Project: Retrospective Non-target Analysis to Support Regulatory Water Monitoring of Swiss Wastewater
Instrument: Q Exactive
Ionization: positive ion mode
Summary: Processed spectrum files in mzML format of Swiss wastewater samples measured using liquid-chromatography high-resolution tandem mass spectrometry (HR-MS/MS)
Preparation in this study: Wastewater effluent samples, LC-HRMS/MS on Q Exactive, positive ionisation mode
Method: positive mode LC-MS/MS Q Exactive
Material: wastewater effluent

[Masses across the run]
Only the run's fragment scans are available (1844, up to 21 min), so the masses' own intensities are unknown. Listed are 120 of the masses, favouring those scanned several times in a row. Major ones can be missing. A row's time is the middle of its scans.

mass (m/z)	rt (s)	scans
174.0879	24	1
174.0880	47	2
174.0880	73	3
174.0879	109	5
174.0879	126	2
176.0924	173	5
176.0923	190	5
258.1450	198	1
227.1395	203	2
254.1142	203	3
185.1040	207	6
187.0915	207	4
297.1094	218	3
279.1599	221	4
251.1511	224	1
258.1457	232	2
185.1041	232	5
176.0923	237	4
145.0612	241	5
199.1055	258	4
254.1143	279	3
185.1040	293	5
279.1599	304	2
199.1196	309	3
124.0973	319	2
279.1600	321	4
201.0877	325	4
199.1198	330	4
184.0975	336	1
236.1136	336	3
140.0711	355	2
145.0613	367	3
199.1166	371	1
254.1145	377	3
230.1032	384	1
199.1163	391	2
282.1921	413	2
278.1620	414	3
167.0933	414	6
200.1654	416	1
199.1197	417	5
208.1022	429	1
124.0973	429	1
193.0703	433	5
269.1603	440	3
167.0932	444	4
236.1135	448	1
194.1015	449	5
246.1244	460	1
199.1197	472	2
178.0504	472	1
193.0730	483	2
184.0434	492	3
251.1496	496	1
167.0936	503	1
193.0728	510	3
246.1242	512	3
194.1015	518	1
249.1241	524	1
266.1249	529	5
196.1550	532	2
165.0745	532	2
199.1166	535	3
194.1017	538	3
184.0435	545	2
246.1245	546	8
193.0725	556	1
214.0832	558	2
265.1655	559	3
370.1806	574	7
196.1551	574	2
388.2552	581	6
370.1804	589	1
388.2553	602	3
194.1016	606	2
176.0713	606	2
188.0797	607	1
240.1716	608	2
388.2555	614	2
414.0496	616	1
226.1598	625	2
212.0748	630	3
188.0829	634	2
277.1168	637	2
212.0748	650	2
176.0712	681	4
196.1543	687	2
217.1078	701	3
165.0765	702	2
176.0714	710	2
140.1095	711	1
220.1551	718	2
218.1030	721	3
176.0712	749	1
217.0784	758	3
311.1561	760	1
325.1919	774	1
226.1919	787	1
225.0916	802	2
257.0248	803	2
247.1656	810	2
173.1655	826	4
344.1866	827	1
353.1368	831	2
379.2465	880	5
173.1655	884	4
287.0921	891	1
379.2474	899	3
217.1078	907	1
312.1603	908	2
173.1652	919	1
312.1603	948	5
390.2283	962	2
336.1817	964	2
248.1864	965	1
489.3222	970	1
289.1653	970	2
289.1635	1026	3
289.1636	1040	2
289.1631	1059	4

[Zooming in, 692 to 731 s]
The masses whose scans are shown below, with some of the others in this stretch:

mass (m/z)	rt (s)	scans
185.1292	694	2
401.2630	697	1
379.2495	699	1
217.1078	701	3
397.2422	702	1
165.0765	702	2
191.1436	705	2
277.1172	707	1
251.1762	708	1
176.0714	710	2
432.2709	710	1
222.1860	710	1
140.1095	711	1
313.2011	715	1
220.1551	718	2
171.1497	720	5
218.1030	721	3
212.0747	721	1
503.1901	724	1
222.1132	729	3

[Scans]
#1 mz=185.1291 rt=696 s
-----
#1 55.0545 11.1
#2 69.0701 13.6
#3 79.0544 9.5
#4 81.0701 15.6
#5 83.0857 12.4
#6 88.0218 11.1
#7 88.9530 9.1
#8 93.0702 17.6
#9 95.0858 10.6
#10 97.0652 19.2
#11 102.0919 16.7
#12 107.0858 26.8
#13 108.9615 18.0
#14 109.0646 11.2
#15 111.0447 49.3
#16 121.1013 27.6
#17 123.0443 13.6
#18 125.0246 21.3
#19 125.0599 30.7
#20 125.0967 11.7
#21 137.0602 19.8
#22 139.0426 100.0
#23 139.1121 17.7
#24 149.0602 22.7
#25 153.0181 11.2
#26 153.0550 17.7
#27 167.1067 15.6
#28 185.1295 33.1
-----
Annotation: Tentative composition C9H17N2O2+. This scan alone may not settle the call.

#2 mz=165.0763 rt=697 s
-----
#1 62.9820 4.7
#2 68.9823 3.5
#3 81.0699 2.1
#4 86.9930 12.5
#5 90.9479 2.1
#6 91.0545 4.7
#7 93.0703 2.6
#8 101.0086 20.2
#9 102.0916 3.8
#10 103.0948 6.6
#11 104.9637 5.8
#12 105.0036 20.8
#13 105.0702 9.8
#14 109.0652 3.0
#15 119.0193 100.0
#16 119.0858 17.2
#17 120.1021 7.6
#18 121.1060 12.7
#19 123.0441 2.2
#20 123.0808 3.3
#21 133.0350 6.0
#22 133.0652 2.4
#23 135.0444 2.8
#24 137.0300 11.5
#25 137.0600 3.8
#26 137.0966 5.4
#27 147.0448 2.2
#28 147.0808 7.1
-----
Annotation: Tentative composition C6H13O5+. The call may need more than this one scan. Some main peaks are unassigned, so the spectrum may be mixed.

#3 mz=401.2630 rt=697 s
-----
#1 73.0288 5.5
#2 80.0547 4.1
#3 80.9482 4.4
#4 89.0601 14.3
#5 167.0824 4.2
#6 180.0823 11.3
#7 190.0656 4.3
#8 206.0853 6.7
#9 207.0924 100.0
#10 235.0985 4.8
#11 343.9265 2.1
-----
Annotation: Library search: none. Formula: undetermined. By mass alone: 89.0601 C4H9O2+, 73.0288 C3H5O2+.

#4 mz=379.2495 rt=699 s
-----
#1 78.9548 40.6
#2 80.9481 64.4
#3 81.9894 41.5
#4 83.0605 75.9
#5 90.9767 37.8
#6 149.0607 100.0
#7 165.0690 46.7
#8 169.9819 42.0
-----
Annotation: Ion formula C22H35O5+; adduct and structure open. This scan alone may not settle the call.

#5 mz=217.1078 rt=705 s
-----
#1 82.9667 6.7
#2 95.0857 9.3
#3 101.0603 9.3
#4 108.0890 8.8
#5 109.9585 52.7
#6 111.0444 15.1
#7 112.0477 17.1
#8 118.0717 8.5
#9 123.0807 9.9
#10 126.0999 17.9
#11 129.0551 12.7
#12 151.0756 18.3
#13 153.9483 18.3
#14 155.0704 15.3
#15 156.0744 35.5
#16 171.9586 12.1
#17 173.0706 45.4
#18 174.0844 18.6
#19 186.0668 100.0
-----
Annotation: Tentative composition C10H17O5+. The call may need more than this one scan. Some main peaks are unassigned, so the spectrum may be mixed.

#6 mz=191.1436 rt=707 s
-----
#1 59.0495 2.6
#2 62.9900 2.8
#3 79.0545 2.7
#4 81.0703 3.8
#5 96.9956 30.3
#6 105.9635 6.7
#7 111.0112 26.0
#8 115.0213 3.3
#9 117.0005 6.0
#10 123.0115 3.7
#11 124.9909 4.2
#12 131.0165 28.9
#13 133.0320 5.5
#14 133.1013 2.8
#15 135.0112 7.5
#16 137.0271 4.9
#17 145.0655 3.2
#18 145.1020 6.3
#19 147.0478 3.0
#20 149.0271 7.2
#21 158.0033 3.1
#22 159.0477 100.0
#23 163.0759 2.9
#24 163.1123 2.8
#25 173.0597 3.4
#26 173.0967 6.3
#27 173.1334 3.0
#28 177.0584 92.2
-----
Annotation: Tentative composition C13H19O+. Some main peaks are unassigned, so the spectrum may be mixed.

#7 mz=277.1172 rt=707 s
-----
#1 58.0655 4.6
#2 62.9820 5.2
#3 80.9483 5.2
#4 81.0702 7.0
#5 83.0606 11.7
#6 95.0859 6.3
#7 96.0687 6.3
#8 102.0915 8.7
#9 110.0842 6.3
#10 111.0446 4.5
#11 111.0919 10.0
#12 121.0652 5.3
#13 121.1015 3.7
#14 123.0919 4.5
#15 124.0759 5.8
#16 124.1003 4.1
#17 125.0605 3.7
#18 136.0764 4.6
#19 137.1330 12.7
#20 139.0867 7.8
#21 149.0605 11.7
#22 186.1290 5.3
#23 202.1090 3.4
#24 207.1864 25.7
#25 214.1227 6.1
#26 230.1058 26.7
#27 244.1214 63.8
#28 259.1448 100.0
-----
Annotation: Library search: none. Formula: undetermined. By mass alone: 139.0867 C7H11N2O+, 124.0759 C7H10NO+, 121.0652 C8H9O+, 111.0919 C6H11N2+, 102.0915 C5H12NO+, 95.0859 C7H11+, 83.0606 C4H7N2+, 81.0702 C6H9+.

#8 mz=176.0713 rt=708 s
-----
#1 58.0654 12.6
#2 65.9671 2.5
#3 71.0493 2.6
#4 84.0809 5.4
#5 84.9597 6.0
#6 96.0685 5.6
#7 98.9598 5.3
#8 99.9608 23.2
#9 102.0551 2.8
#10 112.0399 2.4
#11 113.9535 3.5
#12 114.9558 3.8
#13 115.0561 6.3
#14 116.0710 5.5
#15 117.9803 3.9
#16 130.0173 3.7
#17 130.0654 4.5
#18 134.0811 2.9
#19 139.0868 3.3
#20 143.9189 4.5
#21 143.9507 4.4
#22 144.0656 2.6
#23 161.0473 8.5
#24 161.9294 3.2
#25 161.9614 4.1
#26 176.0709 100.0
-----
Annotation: Tentative composition C10H10NO2+. The call may need more than this one scan.

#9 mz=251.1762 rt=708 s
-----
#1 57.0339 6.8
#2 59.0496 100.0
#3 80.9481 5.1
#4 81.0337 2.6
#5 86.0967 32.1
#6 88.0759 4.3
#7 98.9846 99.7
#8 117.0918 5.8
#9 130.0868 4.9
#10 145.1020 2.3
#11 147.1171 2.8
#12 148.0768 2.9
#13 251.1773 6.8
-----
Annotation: Tentative composition C14H23N2O2+. Estimated probability 0.62.
Peak assignments:
  251.1773: C14H23N2O2+ (precursor)
  130.0868: C6H12NO2+
  117.0918: C6H13O2+
  88.0759: C4H10NO+
  86.0967: C5H12N+
  59.0496: C3H7O+
  57.0339: C3H5O+

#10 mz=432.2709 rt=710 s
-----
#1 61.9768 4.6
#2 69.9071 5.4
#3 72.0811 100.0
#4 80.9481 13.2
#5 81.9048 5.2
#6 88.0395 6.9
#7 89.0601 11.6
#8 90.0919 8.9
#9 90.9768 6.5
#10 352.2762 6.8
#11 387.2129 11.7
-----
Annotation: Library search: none. Formula candidates: C22H43NO3PS+, score 0.10. Neutral losses: C2H7N to 387.2129. By mass alone: 90.0919 C4H12NO+, 89.0601 C4H9O2+, 88.0395 C3H6NO2+, 72.0811 C4H10N+.

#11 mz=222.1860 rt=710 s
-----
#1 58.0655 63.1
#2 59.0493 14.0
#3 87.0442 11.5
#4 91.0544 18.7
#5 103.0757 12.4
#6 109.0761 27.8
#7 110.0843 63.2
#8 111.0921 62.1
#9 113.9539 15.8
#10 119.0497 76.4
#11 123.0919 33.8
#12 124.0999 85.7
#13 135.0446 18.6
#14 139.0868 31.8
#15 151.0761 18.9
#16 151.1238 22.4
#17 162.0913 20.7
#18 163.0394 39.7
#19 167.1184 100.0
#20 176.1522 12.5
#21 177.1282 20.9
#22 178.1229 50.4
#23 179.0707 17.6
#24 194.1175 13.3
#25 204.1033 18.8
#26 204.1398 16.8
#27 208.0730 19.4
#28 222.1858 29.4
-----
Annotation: Likely formula C14H23NO ([M+H]+, ion C14H24NO+).

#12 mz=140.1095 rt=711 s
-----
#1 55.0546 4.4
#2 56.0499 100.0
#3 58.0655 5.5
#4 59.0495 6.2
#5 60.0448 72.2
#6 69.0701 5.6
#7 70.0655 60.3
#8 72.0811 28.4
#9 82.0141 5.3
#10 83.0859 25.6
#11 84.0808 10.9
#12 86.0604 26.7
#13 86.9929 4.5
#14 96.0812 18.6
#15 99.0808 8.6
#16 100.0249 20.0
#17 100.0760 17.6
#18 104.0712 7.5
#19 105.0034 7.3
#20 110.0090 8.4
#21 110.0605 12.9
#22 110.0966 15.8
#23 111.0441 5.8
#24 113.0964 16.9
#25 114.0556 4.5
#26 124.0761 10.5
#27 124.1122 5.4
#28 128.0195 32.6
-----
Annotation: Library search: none. Formula: undetermined. By mass alone: 110.0605 C6H8NO+.

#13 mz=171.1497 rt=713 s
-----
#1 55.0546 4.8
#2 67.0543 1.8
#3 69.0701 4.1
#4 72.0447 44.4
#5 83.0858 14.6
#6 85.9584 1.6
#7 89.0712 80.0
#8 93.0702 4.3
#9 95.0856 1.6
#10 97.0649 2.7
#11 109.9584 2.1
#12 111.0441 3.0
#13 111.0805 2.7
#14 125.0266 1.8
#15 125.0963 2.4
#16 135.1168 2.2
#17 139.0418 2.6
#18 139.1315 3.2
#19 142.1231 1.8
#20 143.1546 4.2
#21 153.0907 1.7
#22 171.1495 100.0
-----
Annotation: [M+H]+ of C9H18N2O; best candidate, uncertain: 3-Cyclohexyl-1,1-dimethylurea, CN(C)C(=O)NC1CCCCC1. Estimated probability 0.64.
Peak assignments:
  171.1495: C9H19N2O+ (precursor)
  143.1546: C8H19N2+
  93.0702: C7H9+
  89.0712: C3H9N2O+
  83.0858: C6H11+
  72.0447: C3H6NO+
  69.0701: C5H9+
  55.0546: C4H7+
Candidates for C9H18N2O [M+H]+, with the chance of each:
  3-Cyclohexyl-1,1-dimethylurea, CN(C)C(=O)NC1CCCCC1: 0.64
  something else: 0.36

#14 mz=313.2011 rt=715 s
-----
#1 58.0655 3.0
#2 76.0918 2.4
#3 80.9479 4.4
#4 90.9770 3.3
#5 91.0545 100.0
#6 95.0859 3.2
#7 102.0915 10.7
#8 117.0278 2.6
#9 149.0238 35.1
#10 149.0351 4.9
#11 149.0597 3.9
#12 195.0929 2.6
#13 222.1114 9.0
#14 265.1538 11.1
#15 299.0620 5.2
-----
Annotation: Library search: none. Formula: undetermined. By mass alone: 102.0915 C5H12NO+, 91.0545 C7H7+.

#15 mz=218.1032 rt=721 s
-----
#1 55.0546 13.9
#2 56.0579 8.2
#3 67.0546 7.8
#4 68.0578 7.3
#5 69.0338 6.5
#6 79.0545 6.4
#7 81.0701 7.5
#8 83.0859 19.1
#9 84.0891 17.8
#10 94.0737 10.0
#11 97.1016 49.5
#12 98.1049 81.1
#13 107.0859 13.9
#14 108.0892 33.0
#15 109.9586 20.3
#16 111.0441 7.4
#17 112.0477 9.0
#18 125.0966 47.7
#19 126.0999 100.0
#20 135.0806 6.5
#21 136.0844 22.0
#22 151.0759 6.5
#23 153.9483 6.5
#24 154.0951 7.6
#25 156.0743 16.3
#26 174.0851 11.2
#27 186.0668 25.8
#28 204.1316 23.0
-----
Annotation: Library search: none. Formula: undetermined. By mass alone: 151.0759 C9H11O2+, 111.0441 C6H7O2+, 83.0859 C6H11+, 81.0701 C6H9+, 79.0545 C6H7+, 69.0338 C4H5O+, 67.0546 C5H7+, 55.0546 C4H7+.

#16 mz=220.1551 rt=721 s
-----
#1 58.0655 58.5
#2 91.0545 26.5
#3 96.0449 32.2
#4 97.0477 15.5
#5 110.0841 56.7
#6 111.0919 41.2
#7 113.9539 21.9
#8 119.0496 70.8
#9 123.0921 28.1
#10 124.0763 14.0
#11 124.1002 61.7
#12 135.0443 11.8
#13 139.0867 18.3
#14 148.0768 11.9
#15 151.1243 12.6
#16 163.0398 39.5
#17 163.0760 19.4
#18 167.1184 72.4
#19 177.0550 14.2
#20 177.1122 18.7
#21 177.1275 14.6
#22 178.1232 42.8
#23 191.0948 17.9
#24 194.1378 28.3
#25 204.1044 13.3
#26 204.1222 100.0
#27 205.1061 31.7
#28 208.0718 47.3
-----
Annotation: Tentative composition C10H22NO4+. This scan alone may not settle the call. Some main peaks are unassigned, so the spectrum may be mixed.

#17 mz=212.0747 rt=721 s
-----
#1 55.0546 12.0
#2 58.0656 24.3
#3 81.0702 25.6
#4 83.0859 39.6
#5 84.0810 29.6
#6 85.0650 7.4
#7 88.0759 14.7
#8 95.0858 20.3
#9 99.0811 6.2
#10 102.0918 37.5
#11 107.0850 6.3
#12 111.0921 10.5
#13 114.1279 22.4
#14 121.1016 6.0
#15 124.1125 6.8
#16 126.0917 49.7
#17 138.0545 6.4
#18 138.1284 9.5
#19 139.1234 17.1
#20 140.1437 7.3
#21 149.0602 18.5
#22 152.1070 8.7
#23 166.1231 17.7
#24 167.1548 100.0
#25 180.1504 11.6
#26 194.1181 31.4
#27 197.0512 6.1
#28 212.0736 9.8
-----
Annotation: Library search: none. Formula: undetermined. By mass alone: 126.0917 C7H12NO+, 124.1125 C8H14N+, 121.1016 C9H13+, 99.0811 C6H11O+, 95.0858 C7H11+, 88.0759 C4H10NO+, 85.0650 C5H9O+, 84.0810 C5H10N+, 83.0859 C6H11+, 81.0702 C6H9+, 58.0656 C3H8N+, 55.0546 C4H7+.

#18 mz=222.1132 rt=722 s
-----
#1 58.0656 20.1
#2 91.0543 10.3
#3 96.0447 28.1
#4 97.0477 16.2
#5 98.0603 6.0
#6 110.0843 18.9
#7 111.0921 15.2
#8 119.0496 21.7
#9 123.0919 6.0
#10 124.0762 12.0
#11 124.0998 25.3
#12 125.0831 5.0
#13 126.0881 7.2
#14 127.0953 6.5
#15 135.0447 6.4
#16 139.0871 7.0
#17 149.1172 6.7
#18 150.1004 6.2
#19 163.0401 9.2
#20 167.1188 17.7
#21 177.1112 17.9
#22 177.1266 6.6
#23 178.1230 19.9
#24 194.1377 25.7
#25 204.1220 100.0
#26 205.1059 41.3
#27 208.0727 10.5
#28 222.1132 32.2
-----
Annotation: Tentative composition C12H16NO3+. Some main peaks are unassigned, so the spectrum may be mixed.

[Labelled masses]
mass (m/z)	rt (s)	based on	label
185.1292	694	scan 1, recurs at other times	tentatively C9H17N2O2+ (perhaps background, or a peak's tail)
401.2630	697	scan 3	no label
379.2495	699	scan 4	probably C22H35O5+
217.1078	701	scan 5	tentatively C10H17O5+ (the spectrum may be mixed)
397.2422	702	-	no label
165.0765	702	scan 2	tentatively C6H13O5+ (the spectrum may be mixed)
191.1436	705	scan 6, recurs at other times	tentatively C13H19O+ (the spectrum may be mixed) (perhaps background, or a peak's tail)
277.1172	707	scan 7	no label
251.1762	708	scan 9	tentatively C14H23N2O2+
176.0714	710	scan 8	tentatively C10H10NO2+
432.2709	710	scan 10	no label
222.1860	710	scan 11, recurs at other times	probably C14H23NO [M+H]+ (perhaps background, or a peak's tail)
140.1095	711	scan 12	no label
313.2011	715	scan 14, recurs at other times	no label (perhaps background, or a peak's tail)
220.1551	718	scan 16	tentatively C10H22NO4+ (the spectrum may be mixed)
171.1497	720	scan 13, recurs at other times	tentatively 3-Cyclohexyl-1,1-dimethylurea, C9H18N2O [M+H]+ (perhaps background, or a peak's tail)
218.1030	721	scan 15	no label
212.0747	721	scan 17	no label
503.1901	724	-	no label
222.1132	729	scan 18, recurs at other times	tentatively C12H16NO3+ (the spectrum may be mixed) (perhaps background, or a peak's tail)